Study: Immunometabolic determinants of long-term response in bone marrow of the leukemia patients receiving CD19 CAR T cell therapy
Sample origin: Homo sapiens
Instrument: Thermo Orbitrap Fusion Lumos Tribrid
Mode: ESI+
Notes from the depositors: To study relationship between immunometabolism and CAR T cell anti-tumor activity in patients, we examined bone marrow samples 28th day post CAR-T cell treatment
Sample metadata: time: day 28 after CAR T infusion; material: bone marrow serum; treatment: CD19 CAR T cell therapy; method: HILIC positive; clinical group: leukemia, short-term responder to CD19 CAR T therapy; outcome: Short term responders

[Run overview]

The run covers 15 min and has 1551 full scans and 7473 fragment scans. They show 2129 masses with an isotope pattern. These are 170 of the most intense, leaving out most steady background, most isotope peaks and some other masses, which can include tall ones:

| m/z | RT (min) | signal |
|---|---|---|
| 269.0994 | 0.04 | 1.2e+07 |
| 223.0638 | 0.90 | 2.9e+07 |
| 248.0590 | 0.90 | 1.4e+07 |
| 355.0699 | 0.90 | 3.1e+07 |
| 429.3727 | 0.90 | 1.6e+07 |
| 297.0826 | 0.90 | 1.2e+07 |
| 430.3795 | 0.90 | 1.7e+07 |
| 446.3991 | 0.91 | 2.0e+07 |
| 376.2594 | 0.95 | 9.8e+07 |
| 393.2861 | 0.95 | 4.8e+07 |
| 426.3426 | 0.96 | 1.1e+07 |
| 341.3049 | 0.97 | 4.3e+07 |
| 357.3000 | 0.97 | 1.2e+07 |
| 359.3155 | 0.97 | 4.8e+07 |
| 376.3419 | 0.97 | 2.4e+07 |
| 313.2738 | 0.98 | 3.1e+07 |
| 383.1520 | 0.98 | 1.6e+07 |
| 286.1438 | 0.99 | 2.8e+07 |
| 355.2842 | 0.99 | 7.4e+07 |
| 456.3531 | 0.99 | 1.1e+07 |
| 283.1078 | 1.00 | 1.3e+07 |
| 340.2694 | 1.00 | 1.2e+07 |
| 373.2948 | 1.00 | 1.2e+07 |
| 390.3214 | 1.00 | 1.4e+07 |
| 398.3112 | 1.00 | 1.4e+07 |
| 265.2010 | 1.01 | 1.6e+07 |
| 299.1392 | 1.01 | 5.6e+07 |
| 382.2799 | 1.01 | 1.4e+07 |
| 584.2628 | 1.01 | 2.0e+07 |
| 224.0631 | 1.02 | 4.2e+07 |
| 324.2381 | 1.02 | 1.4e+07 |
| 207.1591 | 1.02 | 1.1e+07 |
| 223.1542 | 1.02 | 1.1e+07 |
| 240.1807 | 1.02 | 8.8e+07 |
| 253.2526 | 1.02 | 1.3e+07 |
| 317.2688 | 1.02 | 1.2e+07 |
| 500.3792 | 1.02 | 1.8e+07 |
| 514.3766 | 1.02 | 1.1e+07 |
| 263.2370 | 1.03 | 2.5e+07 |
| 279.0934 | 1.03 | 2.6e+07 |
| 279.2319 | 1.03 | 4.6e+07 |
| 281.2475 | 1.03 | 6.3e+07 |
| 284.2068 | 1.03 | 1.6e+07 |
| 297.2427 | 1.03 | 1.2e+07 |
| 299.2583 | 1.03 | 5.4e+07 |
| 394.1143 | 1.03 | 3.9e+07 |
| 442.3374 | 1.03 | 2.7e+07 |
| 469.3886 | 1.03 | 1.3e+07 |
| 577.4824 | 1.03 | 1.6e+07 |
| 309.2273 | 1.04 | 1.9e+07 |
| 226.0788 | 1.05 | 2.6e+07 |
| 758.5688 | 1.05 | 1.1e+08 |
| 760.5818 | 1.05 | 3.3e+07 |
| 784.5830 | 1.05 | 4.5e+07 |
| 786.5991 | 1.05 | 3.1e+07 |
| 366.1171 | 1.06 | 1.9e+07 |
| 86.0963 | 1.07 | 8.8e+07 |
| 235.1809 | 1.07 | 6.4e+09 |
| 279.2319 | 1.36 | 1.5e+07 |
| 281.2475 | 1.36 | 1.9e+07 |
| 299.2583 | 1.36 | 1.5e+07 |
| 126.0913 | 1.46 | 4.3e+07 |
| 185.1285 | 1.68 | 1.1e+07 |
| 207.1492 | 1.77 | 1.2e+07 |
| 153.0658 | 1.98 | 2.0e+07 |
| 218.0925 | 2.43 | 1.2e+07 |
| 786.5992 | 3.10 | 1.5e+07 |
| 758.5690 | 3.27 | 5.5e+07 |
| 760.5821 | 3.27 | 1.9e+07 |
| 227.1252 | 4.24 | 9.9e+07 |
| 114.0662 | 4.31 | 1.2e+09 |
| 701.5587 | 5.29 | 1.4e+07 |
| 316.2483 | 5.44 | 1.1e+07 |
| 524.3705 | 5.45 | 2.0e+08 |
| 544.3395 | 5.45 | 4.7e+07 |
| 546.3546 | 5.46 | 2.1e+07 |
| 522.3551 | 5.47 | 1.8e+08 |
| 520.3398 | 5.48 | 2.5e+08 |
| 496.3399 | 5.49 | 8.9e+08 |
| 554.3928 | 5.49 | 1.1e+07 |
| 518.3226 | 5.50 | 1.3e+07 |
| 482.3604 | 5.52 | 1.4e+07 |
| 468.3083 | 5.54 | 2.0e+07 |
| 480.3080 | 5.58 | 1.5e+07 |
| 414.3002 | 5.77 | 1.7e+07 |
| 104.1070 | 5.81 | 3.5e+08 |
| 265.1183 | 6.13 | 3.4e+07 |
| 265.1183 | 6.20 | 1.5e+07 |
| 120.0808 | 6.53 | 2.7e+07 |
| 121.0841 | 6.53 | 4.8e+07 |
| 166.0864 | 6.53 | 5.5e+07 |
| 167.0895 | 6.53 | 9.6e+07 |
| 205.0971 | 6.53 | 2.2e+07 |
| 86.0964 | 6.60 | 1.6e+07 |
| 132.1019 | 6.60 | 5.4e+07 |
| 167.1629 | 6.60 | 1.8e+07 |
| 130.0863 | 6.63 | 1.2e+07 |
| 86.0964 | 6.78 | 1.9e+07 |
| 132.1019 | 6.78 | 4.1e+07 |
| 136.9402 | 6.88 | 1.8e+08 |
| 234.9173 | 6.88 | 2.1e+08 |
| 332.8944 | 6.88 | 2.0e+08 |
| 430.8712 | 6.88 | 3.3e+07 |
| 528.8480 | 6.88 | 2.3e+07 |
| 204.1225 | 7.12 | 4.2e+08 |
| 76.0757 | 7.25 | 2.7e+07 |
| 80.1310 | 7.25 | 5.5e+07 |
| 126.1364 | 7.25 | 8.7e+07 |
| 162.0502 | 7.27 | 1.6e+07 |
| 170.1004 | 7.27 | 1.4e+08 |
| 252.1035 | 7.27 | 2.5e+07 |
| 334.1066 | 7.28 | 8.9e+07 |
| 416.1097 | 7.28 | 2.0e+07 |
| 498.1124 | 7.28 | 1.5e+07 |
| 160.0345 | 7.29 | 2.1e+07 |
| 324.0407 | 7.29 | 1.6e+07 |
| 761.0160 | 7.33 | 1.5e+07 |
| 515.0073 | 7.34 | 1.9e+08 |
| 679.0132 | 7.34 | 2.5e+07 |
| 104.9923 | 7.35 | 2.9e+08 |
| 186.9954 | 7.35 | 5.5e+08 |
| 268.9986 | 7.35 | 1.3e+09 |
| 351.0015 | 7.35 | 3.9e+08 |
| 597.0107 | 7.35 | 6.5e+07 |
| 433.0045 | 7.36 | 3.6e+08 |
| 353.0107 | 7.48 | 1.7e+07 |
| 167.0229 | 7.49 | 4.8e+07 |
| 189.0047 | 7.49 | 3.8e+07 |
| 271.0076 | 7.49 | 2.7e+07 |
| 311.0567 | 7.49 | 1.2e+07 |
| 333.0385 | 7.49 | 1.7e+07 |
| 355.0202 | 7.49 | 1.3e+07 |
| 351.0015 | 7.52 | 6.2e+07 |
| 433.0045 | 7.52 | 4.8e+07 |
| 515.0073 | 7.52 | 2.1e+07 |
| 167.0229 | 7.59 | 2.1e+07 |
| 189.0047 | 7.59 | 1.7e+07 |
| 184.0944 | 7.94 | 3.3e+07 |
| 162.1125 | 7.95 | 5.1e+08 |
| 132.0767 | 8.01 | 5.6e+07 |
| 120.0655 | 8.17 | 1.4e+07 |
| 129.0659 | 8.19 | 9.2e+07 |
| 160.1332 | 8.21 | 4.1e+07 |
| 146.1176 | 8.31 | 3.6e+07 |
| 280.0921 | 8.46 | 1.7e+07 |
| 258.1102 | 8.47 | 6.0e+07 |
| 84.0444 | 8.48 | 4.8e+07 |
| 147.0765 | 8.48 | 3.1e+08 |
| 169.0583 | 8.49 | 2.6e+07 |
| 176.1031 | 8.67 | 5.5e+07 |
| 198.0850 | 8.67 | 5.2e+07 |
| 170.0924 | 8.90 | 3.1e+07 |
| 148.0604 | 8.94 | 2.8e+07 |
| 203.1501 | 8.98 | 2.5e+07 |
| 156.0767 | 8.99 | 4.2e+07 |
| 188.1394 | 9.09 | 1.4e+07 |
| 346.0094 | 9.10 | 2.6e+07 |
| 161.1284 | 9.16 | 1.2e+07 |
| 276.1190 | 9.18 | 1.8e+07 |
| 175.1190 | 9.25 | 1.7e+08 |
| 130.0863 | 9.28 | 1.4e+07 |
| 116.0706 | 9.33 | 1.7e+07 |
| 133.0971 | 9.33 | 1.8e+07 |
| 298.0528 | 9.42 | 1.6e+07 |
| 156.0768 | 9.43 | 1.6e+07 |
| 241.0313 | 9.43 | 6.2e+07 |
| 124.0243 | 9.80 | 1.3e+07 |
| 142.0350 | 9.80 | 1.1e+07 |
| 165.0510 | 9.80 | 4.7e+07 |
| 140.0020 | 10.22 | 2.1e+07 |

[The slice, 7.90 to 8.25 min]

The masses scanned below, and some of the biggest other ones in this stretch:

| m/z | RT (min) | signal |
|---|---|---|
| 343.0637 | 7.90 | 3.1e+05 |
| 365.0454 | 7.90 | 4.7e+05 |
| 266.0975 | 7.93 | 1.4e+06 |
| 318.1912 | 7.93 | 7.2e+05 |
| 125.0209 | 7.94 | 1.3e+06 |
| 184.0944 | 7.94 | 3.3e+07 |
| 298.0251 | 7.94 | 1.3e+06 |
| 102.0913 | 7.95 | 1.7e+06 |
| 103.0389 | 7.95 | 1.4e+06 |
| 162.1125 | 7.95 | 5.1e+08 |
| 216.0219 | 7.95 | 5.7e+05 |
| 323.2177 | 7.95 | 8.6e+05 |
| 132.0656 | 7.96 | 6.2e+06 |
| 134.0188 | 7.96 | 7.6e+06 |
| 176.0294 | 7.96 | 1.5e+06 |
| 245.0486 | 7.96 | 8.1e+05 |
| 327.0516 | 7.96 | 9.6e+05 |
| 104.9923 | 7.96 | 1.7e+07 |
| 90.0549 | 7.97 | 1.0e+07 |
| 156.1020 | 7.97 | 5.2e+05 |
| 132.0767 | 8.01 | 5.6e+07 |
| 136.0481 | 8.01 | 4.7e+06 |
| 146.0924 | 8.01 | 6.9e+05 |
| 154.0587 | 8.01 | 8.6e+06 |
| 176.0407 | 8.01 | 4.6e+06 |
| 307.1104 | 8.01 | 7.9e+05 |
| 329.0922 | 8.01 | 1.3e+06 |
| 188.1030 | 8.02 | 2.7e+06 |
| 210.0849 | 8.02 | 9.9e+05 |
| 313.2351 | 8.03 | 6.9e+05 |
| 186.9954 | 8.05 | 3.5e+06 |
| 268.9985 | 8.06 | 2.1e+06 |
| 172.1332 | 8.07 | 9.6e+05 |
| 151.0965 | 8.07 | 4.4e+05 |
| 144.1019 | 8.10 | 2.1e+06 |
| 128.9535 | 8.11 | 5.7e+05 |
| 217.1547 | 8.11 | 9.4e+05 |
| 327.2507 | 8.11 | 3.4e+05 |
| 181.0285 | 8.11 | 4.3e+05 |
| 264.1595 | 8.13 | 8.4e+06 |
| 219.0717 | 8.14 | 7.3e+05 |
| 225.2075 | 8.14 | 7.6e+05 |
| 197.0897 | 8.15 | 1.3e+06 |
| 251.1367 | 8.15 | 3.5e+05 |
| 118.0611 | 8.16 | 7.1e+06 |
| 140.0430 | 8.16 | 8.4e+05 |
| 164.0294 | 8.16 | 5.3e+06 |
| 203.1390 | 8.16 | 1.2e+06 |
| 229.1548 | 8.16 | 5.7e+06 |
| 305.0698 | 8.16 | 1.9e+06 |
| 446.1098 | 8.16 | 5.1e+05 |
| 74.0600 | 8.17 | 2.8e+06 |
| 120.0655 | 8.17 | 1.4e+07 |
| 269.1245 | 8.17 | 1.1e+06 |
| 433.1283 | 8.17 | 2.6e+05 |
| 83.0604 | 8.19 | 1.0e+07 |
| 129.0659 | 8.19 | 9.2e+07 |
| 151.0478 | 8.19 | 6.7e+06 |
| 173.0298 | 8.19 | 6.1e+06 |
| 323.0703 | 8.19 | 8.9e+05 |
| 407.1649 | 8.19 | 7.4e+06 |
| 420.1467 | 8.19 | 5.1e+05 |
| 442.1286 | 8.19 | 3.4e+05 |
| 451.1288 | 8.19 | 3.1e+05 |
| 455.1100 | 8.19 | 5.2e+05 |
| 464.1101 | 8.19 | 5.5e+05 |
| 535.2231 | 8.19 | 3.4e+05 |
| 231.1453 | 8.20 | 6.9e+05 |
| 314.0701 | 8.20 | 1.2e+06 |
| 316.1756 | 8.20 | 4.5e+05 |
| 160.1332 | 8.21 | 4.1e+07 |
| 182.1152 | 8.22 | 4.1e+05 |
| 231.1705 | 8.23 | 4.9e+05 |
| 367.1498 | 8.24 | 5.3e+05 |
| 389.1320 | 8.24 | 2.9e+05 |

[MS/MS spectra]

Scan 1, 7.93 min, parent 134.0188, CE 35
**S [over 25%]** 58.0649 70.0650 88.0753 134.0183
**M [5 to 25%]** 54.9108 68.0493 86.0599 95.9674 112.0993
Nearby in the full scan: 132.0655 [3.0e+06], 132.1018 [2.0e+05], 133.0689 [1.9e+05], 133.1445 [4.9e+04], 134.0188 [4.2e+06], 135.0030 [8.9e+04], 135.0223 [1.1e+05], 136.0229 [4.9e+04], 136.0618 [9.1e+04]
No formula scored well. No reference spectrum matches.

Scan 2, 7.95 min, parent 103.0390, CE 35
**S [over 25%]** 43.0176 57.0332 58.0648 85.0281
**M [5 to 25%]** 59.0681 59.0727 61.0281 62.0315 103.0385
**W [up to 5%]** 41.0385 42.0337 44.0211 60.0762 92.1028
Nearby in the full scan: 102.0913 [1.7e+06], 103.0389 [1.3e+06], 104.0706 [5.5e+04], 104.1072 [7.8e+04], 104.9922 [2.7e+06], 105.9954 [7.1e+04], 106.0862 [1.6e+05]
Fragments: 85.0281 C4H5O2+, 43.0176 C2H3O+. Composition C4H7O3+; not identified further. May be an in-source fragment. Confidence 1.00.

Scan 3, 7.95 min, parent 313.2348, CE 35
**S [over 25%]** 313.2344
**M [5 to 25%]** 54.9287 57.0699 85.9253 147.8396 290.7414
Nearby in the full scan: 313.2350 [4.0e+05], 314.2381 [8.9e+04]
Composition C16H34NaO4+; not identified further. Another ion of the same compound would help confirm this.

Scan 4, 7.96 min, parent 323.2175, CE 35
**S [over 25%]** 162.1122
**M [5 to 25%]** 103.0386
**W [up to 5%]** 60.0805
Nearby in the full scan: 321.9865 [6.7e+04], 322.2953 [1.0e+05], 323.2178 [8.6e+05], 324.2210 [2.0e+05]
Fragments: 162.1122 C7H16NO3+, 103.0386 C4H7O3+. Composition C14H31N2O6+; not identified further. Confidence 1.00.

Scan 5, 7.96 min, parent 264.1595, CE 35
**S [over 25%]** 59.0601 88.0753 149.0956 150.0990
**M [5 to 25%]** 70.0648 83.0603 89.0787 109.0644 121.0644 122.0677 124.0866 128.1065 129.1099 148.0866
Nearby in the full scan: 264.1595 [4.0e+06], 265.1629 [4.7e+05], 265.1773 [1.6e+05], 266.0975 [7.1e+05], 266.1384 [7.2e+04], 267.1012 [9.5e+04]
C15H22NO3+; most likely C15H21NO3 as [M+H]+. No structure assigned. Much of the strong signal is not assigned to this ion.

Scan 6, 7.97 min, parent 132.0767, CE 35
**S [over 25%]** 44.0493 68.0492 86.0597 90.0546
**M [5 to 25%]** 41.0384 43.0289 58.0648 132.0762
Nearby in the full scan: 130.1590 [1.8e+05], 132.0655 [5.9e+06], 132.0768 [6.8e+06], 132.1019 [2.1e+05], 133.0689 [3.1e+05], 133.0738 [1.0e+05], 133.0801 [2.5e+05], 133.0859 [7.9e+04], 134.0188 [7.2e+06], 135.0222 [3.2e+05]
Assigned product ions: 90.0546 C3H8NO2+, 44.0493 C2H6N+. C4H9N3O2, [M+H]+: Creatine or an isomer (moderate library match). CN(CC(=O)O)C(=N)N

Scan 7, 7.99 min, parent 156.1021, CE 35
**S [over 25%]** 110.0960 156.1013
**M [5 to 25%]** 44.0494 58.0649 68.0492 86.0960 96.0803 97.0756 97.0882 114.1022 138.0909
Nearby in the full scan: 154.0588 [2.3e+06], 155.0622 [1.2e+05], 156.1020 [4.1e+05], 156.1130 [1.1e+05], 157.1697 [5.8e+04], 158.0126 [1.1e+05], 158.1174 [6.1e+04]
Peaks explained: 110.0960 C7H12N+, 96.0803 C6H10N+, 86.0960 C5H12N+, 68.0492 C4H6N+, 58.0649 C3H8N+, 44.0494 C2H6N+. C8H14NO2+; most likely C8H13NO2 as [M+H]+. No structure assigned. Confidence 0.92.

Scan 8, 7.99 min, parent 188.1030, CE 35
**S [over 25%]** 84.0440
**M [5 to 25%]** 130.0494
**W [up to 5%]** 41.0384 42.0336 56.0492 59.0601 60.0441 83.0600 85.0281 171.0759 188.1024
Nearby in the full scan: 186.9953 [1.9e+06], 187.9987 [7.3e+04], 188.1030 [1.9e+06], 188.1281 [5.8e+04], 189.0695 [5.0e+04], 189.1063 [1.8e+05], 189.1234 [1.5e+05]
Fragments: 171.0759 C7H11N2O3+, 130.0494 C5H8NO3+, 84.0440 C4H6NO+, 59.0601 C2H7N2+, 56.0492 C3H6N+, 42.0336 C2H4N+. C7H14N3O3+; most likely C7H13N3O3 as [M+H]+. No structure assigned. Confidence 0.97. Likely class: Carboxylic acids and derivatives.
Possible structures for C7H13N3O3 [M+H]+ (probability): CC(=N)NC(=O)CCC(N)C(=O)O (in silico) 0.16 | 5-amino-2-(1-aminoethylideneamino)-5-oxopentanoic acid, CC(N)=NC(CCC(N)=O)C(=O)O 0.06 | N-acetyl-2-aminopentanediamide, CC(=O)NC(=O)C(N)CCC(N)=O 0.05 | CC(=O)NC(CCC(=N)N)C(=O)O (in silico) 0.04 | something else 0.69

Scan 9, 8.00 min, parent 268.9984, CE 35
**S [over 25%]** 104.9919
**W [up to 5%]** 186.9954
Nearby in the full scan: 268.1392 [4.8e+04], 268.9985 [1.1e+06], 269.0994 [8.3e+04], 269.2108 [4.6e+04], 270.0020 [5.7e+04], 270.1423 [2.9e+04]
Likely salt cluster ion: C6H9O6Na4+. This scan alone may not settle the call. Confidence 0.95.

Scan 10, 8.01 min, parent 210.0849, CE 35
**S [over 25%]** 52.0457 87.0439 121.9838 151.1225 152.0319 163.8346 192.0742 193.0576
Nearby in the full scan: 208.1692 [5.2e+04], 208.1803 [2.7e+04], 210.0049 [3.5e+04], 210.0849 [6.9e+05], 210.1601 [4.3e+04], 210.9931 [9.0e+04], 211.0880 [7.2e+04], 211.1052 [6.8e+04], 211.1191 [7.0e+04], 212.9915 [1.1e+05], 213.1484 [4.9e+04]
Comes out with scan 8, and the two masses fit one molecule, C7H13N3O3, as [M+H]+ there and [M+Na]+ here. That would make the ion C7H13N3NaO3+.

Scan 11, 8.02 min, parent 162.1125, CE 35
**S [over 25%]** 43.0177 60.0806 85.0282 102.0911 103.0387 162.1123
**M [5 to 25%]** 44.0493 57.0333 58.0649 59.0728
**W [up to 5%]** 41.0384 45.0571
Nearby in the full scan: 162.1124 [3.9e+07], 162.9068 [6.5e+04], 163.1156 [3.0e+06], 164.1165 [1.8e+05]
Assigned ions: 60.0806 C3H10N+, 43.0177 C2H3O+. Composition C7H16NO3+; not identified further. Confidence 1.00.

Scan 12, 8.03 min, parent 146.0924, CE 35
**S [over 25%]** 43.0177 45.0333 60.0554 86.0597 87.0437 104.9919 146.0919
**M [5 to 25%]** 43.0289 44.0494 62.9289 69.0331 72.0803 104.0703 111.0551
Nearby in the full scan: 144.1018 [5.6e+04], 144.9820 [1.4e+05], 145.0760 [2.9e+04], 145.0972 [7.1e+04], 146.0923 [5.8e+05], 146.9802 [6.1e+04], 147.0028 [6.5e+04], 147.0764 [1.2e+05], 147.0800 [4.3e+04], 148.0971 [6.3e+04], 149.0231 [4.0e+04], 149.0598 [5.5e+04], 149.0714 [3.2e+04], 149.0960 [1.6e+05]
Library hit: 4-guanidinobutanoic acid; C5H11N3O2; [M+H]+; N=C(N)NCCCC(=O)O.

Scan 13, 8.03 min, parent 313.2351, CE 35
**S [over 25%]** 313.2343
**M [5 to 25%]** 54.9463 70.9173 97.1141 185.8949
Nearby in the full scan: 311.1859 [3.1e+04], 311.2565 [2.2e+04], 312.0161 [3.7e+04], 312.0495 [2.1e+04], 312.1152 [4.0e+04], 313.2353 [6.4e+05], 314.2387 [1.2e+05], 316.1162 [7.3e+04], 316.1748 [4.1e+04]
Composition C16H34NaO4+; not identified further. Another ion of the same compound would help confirm this.

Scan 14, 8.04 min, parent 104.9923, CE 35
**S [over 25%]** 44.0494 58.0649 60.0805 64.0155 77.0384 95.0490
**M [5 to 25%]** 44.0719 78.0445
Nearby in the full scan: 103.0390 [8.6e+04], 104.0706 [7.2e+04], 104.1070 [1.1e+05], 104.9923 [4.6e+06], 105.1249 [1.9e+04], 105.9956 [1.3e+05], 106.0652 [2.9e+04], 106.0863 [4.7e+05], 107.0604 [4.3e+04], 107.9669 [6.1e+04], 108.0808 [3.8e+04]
No formula scored well. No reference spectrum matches.

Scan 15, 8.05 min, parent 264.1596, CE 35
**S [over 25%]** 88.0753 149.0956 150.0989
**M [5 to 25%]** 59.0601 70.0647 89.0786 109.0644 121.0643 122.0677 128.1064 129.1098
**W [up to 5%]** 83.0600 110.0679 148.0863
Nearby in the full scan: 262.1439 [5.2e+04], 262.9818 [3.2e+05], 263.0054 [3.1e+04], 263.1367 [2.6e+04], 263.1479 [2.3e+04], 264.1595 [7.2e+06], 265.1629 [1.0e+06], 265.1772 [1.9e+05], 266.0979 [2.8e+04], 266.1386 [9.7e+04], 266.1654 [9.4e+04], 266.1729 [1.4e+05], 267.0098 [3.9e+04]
C15H22NO3+; most likely C15H21NO3 as [M+H]+. No structure assigned. Much of the strong signal is not assigned to this ion.

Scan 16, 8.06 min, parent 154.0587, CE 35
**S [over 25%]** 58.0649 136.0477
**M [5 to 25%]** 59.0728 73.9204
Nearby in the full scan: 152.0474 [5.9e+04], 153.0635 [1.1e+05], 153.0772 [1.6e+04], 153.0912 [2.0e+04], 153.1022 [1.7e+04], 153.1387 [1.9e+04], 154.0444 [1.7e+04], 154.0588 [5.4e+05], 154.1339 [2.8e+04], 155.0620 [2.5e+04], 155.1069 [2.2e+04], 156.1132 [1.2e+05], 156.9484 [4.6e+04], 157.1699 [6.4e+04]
Elutes with scan 6, and the two masses fit one molecule, C4H9N3O2, as [M+H]+ there and [M+Na]+ here. That would make the ion C4H9N3NaO2+.
Possible structures for C4H9N3O2 [M+Na]+ (probability): Creatine, CN(CC(=O)O)C(=N)N 0.44 | 3-(hydrazinylmethylideneamino)propanoic acid, NN=CNCCC(=O)O 0.04 | something else 0.52

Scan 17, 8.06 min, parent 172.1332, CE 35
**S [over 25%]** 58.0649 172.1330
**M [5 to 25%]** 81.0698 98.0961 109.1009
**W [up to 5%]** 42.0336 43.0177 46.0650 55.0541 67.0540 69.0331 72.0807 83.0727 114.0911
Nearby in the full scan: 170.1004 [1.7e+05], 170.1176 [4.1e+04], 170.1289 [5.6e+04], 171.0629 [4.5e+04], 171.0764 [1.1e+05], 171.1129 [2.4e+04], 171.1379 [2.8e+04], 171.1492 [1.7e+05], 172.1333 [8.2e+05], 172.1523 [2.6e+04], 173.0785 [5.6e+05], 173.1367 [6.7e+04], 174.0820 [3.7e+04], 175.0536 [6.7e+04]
Composition C9H18NO2+; not identified further. Confidence 0.99.

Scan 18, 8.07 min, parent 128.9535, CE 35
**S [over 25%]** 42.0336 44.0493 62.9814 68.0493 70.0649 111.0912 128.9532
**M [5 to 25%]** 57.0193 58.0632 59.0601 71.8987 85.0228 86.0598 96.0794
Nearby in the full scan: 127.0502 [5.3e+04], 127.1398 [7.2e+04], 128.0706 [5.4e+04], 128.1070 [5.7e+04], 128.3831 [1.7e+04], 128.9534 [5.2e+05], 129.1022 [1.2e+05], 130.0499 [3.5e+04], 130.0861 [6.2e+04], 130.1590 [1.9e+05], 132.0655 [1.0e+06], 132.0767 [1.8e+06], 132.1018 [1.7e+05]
No formula scored well. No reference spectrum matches.

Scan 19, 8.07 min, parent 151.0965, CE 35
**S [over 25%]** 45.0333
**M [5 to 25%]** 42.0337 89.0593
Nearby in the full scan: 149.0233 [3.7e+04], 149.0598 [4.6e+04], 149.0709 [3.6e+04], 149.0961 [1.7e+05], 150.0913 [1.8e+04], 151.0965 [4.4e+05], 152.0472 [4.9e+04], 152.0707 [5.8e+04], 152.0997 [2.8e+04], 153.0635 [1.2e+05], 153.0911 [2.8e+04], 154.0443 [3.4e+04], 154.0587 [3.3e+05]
Assigned ions: 89.0593 C4H9O2+, 45.0333 C2H5O+. [M+H]+ of C6H14O4, probably Triethylene glycol, OCCOCCOCCO. Confidence 0.77. Likely class: Organooxygen compounds.
Possible structures for C6H14O4 [M+H]+ (probability): Triethylene glycol, OCCOCCOCCO 0.77 | something else 0.23

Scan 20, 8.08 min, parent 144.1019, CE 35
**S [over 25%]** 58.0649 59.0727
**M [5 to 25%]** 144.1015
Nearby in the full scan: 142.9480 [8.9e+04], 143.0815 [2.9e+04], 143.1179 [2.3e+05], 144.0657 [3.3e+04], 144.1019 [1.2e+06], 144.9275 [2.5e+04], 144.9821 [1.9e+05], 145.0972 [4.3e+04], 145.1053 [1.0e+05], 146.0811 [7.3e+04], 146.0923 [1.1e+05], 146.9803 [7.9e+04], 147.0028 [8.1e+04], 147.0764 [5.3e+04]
Composition C7H14NO2+; not identified further. Confidence 1.00.

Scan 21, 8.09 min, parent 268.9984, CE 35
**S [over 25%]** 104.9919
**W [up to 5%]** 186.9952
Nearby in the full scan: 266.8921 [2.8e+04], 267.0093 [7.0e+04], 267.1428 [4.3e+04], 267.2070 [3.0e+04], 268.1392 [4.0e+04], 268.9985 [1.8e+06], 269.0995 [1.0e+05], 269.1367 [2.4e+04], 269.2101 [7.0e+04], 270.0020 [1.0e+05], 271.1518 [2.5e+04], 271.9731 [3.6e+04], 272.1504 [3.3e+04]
Likely salt cluster ion: C6H9O6Na4+. Confidence 0.97.

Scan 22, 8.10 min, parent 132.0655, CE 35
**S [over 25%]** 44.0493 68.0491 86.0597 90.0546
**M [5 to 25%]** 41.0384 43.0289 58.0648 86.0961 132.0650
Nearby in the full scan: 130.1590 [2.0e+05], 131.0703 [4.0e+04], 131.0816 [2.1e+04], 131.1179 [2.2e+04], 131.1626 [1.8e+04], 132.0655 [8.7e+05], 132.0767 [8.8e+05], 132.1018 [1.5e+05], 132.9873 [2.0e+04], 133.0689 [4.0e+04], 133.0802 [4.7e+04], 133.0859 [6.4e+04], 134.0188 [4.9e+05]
Losses from the precursor: C2H2O to 90.0546, CH2O2 to 86.0597, CH2O2 + H2O to 68.0491. Fragment formulas: 86.0597 C4H8NO+, 44.0493 C2H6N+. Tentatively N-acetylalanine, CC(=O)NC(C)C(=O)O (C5H9NO3, [M+H]+). Confidence 0.60. Likely class: Carboxylic acids and derivatives. The spectrum may be mixed.
Possible structures for C5H9NO3 [M+H]+ (probability): N-acetylalanine, CC(=O)NC(C)C(=O)O 0.60 | something else 0.40

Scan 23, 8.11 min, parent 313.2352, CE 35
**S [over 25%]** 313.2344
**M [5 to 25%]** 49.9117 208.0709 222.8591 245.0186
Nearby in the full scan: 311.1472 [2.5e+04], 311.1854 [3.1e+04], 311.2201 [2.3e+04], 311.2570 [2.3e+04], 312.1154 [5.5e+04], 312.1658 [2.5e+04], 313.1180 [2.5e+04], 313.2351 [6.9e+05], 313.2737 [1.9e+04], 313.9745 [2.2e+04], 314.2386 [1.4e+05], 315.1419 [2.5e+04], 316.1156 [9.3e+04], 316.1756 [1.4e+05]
Composition C16H34NaO4+; not identified further. Another ion of the same compound would help confirm this.

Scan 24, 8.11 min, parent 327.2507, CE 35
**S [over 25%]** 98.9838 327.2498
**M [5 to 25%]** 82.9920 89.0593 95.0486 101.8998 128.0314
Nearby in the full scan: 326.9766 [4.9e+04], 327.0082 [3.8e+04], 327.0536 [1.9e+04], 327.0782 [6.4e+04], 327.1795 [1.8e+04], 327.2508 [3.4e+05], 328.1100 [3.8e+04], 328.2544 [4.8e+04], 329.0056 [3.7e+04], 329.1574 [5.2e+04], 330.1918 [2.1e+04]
Small ions: 95.0486 C6H7O+, 89.0593 C4H9O2+. Possible markers: 89.0593 (polyethylene glycol unit). Formula candidates: C17H36NaO4+, score 0.08. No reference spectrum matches.

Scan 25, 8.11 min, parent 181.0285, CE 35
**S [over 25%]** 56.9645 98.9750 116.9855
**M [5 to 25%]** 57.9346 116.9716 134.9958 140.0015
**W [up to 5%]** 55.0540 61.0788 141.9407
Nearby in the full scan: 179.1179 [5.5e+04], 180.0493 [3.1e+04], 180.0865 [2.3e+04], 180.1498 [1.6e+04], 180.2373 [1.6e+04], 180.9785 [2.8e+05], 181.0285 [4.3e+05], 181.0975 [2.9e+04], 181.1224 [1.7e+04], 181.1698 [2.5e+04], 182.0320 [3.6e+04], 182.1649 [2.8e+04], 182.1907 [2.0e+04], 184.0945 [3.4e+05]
Reads as inorganic or metal-containing ion. Confidence 0.80.

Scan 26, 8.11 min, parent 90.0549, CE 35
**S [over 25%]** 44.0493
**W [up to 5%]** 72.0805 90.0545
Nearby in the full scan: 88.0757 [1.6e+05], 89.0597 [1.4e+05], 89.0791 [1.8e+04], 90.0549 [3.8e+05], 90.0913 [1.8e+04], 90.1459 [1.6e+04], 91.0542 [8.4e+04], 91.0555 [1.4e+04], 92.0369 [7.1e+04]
Composition C3H8NO2+; not identified further. Confidence 1.00. Likely class: Carboxylic acids and derivatives. May be an in-source fragment.

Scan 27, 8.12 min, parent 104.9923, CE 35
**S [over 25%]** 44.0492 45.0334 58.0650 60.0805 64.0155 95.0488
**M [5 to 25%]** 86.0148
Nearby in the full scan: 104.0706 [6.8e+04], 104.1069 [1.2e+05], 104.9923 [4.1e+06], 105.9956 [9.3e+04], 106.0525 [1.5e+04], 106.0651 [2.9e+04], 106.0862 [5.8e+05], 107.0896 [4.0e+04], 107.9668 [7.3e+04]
No formula scored well. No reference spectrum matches.

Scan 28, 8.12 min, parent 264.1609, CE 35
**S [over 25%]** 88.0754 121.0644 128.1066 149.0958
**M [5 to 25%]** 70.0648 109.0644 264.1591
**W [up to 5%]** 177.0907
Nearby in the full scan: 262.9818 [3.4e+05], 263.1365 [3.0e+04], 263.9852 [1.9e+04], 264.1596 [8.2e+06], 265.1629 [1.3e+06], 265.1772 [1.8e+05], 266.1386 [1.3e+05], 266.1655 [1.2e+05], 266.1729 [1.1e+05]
Small ions: 149.0958 C10H13O+, 128.1066 C7H14NO+, 121.0644 C8H9O+, 109.0644 C7H9O+, 88.0754 C4H10NO+. No formula scored well. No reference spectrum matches.

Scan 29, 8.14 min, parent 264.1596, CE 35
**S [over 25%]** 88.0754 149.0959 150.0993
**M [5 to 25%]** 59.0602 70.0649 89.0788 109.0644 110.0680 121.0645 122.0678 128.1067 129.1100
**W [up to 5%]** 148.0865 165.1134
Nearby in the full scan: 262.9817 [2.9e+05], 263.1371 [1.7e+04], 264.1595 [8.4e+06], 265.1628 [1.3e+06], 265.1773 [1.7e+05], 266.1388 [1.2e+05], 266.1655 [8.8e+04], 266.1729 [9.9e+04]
Assigned product ions: 149.0959 C10H13O+, 121.0645 C8H9O+, 88.0754 C4H10NO+. C15H22NO3+; most likely C15H21NO3 as [M+H]+. No structure assigned. Much of the strong signal is not assigned to this ion.

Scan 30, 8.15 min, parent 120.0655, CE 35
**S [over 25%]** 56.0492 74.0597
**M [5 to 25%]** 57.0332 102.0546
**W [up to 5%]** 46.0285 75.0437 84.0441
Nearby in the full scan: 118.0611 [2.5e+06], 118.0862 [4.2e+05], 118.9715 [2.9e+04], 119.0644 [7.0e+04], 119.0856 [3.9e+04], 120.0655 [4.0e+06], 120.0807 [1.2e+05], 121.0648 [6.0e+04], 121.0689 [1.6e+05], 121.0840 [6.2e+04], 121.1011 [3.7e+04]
Peaks explained: 102.0546 C4H8NO2+, 74.0597 C3H8NO+, 56.0492 C3H6N+. C4H10NO3+; most likely C4H9NO3 as [M+H]+. No structure assigned. Confidence 1.00. Likely class: Carboxylic acids and derivatives.
Possible structures for C4H9NO3 [M+H]+ (probability): threonine, CC(O)C(N)C(=O)O 0.14 | something else 0.86

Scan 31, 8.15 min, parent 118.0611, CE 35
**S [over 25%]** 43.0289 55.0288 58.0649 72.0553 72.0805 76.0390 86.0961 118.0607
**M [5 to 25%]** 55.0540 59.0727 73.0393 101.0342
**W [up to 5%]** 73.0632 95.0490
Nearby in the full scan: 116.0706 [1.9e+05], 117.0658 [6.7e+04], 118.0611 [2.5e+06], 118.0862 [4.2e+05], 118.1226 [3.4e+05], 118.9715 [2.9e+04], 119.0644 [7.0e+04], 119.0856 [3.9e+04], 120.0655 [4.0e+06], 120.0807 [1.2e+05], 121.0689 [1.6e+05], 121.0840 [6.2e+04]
Assigned ions: 101.0342 C3H5N2O2+, 76.0390 C2H6NO2+, 73.0393 C2H5N2O+, 55.0288 C2H3N2+. C3H8N3O2+; most likely C3H7N3O2 as [M+H]+. No structure assigned. Confidence 0.94.

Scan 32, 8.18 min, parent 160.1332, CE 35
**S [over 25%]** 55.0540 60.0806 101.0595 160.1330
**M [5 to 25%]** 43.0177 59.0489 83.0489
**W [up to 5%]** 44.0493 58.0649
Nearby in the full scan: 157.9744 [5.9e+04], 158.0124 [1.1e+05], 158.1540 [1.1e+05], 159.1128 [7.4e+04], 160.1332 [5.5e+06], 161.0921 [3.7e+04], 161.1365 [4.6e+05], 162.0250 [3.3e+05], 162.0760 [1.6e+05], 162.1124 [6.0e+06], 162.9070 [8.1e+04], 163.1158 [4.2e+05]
Composition C8H18NO2+; not identified further. Confidence 1.00.

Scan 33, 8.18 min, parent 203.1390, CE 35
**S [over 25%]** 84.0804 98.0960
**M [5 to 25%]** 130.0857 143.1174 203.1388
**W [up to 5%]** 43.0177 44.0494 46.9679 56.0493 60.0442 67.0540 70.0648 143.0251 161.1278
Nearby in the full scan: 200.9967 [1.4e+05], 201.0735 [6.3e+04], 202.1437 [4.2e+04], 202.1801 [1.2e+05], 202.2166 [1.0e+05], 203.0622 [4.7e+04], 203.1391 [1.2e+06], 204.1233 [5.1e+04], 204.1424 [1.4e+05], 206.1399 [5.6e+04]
Peaks explained: 143.1174 C7H15N2O+, 130.0857 C6H12NO2+, 98.0960 C6H12N+, 84.0804 C5H10N+. Composition C9H19N2O3+; not identified further. Confidence 1.00. Likely class: Carboxylic acids and derivatives.

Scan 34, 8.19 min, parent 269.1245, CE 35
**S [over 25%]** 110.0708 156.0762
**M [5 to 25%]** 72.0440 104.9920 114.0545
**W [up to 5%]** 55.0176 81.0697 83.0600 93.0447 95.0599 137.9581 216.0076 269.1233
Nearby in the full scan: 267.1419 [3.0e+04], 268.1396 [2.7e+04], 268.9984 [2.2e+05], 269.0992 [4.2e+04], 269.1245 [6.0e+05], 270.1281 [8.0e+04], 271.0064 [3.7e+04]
Peaks explained: 156.0762 C6H10N3O2+, 110.0708 C5H8N3+. C11H16N4O4, seen as [M+H]+. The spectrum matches N-Acetyl-L-carnosine, OC(=O)C(Cc1cnc[nH]1)NC(=O)CCNC(C)=O (MSI level 2). Compound class: Organic acids and derivatives > Peptidomimetics.

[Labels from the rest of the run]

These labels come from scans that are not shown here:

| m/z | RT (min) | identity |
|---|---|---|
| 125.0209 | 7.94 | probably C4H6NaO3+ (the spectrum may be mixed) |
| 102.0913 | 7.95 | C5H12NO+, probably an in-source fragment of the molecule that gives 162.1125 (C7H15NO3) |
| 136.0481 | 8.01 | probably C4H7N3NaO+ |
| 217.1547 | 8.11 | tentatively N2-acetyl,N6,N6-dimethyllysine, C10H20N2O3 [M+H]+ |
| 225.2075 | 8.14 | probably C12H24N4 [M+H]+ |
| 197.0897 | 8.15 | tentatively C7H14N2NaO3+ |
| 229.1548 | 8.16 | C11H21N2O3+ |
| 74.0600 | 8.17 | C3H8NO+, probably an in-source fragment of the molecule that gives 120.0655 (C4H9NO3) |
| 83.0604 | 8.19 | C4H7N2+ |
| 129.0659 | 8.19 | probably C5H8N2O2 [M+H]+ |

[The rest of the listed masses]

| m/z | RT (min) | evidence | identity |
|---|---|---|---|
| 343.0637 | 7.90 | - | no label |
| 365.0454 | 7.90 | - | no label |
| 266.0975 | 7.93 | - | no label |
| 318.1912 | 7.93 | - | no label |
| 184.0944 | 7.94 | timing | probably [M+Na]+ of the molecule that gives 162.1125 (C7H15NO3) |
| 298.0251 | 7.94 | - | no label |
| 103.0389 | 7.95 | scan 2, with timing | C4H7O3+, probably an in-source fragment of the molecule that gives 162.1125 (C7H15NO3) |
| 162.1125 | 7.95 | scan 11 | C7H16NO3+, which with 184.0944, 323.2177, 102.0913 and 103.0389 fits [M+H]+ of C7H15NO3 |
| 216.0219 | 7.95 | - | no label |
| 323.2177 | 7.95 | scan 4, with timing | probably [2M+H]+ of the molecule that gives 162.1125 (C7H15NO3) |
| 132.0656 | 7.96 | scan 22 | tentatively N-acetylalanine, C5H9NO3 [M+H]+ (the spectrum may be mixed) |
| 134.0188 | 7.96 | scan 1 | no label |
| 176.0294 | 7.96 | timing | probably [M+2Na-H]+ of the molecule that gives 132.0656 (tentatively N-acetylalanine) |
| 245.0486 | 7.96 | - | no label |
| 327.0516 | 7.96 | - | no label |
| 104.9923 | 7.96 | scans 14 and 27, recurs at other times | no label (perhaps background, or a peak's tail) |
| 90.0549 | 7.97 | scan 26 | C3H8NO2+ |
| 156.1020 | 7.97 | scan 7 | probably C8H13NO2 [M+H]+ |
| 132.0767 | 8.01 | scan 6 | tentatively Creatine or an isomer, C4H9N3O2 [M+H]+ |
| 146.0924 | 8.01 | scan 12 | putatively 4-guanidinobutanoic acid, C5H11N3O2 [M+H]+ |
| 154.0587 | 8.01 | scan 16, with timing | probably [M+Na]+ of the molecule that gives 132.0767 (tentatively Creatine or an isomer) |
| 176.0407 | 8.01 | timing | probably [M+2Na-H]+ of the molecule that gives 132.0767 (tentatively Creatine or an isomer) |
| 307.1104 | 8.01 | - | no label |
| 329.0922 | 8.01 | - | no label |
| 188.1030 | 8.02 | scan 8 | probably C7H13N3O3 [M+H]+ |
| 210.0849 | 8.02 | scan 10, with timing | probably [M+Na]+ of the molecule that gives 188.1030 (C7H13N3O3) |
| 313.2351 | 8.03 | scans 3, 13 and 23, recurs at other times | probably C16H34NaO4+ (perhaps background, or a peak's tail) |
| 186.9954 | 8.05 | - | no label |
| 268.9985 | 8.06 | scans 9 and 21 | probably a salt cluster ion |
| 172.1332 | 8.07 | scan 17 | C9H18NO2+ |
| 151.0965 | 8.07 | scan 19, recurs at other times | likely Triethylene glycol, C6H14O4 [M+H]+, usually a lab contaminant (perhaps background, or a peak's tail) |
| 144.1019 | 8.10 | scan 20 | C7H14NO2+ |
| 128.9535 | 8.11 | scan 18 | no label |
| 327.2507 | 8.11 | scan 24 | no label |
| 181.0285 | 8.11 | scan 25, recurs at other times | probably an inorganic or metal-containing ion (perhaps background, or a peak's tail) |
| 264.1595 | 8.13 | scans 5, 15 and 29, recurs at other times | probably C15H21NO3 [M+H]+ (the spectrum may be mixed) (perhaps background, or a peak's tail) |
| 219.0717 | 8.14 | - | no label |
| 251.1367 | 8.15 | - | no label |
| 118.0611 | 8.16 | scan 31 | probably C3H7N3O2 [M+H]+ |
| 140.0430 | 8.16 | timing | probably [M+Na]+ of the molecule that gives 118.0611 (C3H7N3O2) |
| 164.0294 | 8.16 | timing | probably [M+2Na-H]+ of the molecule that gives 120.0655 (C4H9NO3) |
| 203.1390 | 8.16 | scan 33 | C9H19N2O3+ |
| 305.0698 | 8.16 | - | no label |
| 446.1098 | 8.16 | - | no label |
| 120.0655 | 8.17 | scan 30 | probably C4H9NO3 [M+H]+ |
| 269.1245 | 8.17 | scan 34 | putatively N-Acetyl-L-carnosine, C11H16N4O4 [M+H]+ |
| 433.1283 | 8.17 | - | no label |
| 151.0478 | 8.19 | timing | probably [M+Na]+ of the molecule that gives 129.0659 (C5H8N2O2) |
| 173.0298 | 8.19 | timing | probably [M+2Na-H]+ of the molecule that gives 129.0659 (C5H8N2O2) |
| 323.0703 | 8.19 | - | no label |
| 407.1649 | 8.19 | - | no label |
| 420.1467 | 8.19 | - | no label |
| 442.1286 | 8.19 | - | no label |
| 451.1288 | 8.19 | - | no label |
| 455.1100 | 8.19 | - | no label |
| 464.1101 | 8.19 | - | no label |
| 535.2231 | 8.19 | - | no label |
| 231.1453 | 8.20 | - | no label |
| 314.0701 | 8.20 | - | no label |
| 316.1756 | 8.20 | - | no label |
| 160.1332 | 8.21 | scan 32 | C8H18NO2+ |
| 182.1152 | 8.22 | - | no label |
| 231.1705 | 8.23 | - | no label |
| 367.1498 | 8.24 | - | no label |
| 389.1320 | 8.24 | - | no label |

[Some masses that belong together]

- At 7.95 min, 5 masses probably come from one molecule, C7H15NO3: 162.1125 [M+H]+, 184.0944 [M+Na]+, 323.2177 [2M+H]+, 102.0913 fragment and 103.0389 fragment.
- At 7.96 min, 2 masses probably come from one molecule, tentatively N-acetylalanine (C5H9NO3): 132.0656 [M+H]+ and 176.0294 [M+2Na-H]+.
- At 8.01 min, 3 masses probably come from one molecule, tentatively Creatine or an isomer (C4H9N3O2): 132.0767 [M+H]+, 154.0587 [M+Na]+ and 176.0407 [M+2Na-H]+.
- At 8.02 min, 2 masses probably come from one molecule, C7H13N3O3: 188.1030 [M+H]+ and 210.0849 [M+Na]+.
- At 8.16 min, 2 masses probably come from one molecule, C3H7N3O2: 118.0611 [M+H]+ and 140.0430 [M+Na]+.
- At 8.17 min, 3 masses probably come from one molecule, C4H9NO3: 120.0655 [M+H]+, 164.0294 [M+2Na-H]+ and 74.0600 fragment.
- At 8.19 min, 3 masses probably come from one molecule, C5H8N2O2: 129.0659 [M+H]+, 151.0478 [M+Na]+ and 173.0298 [M+2Na-H]+.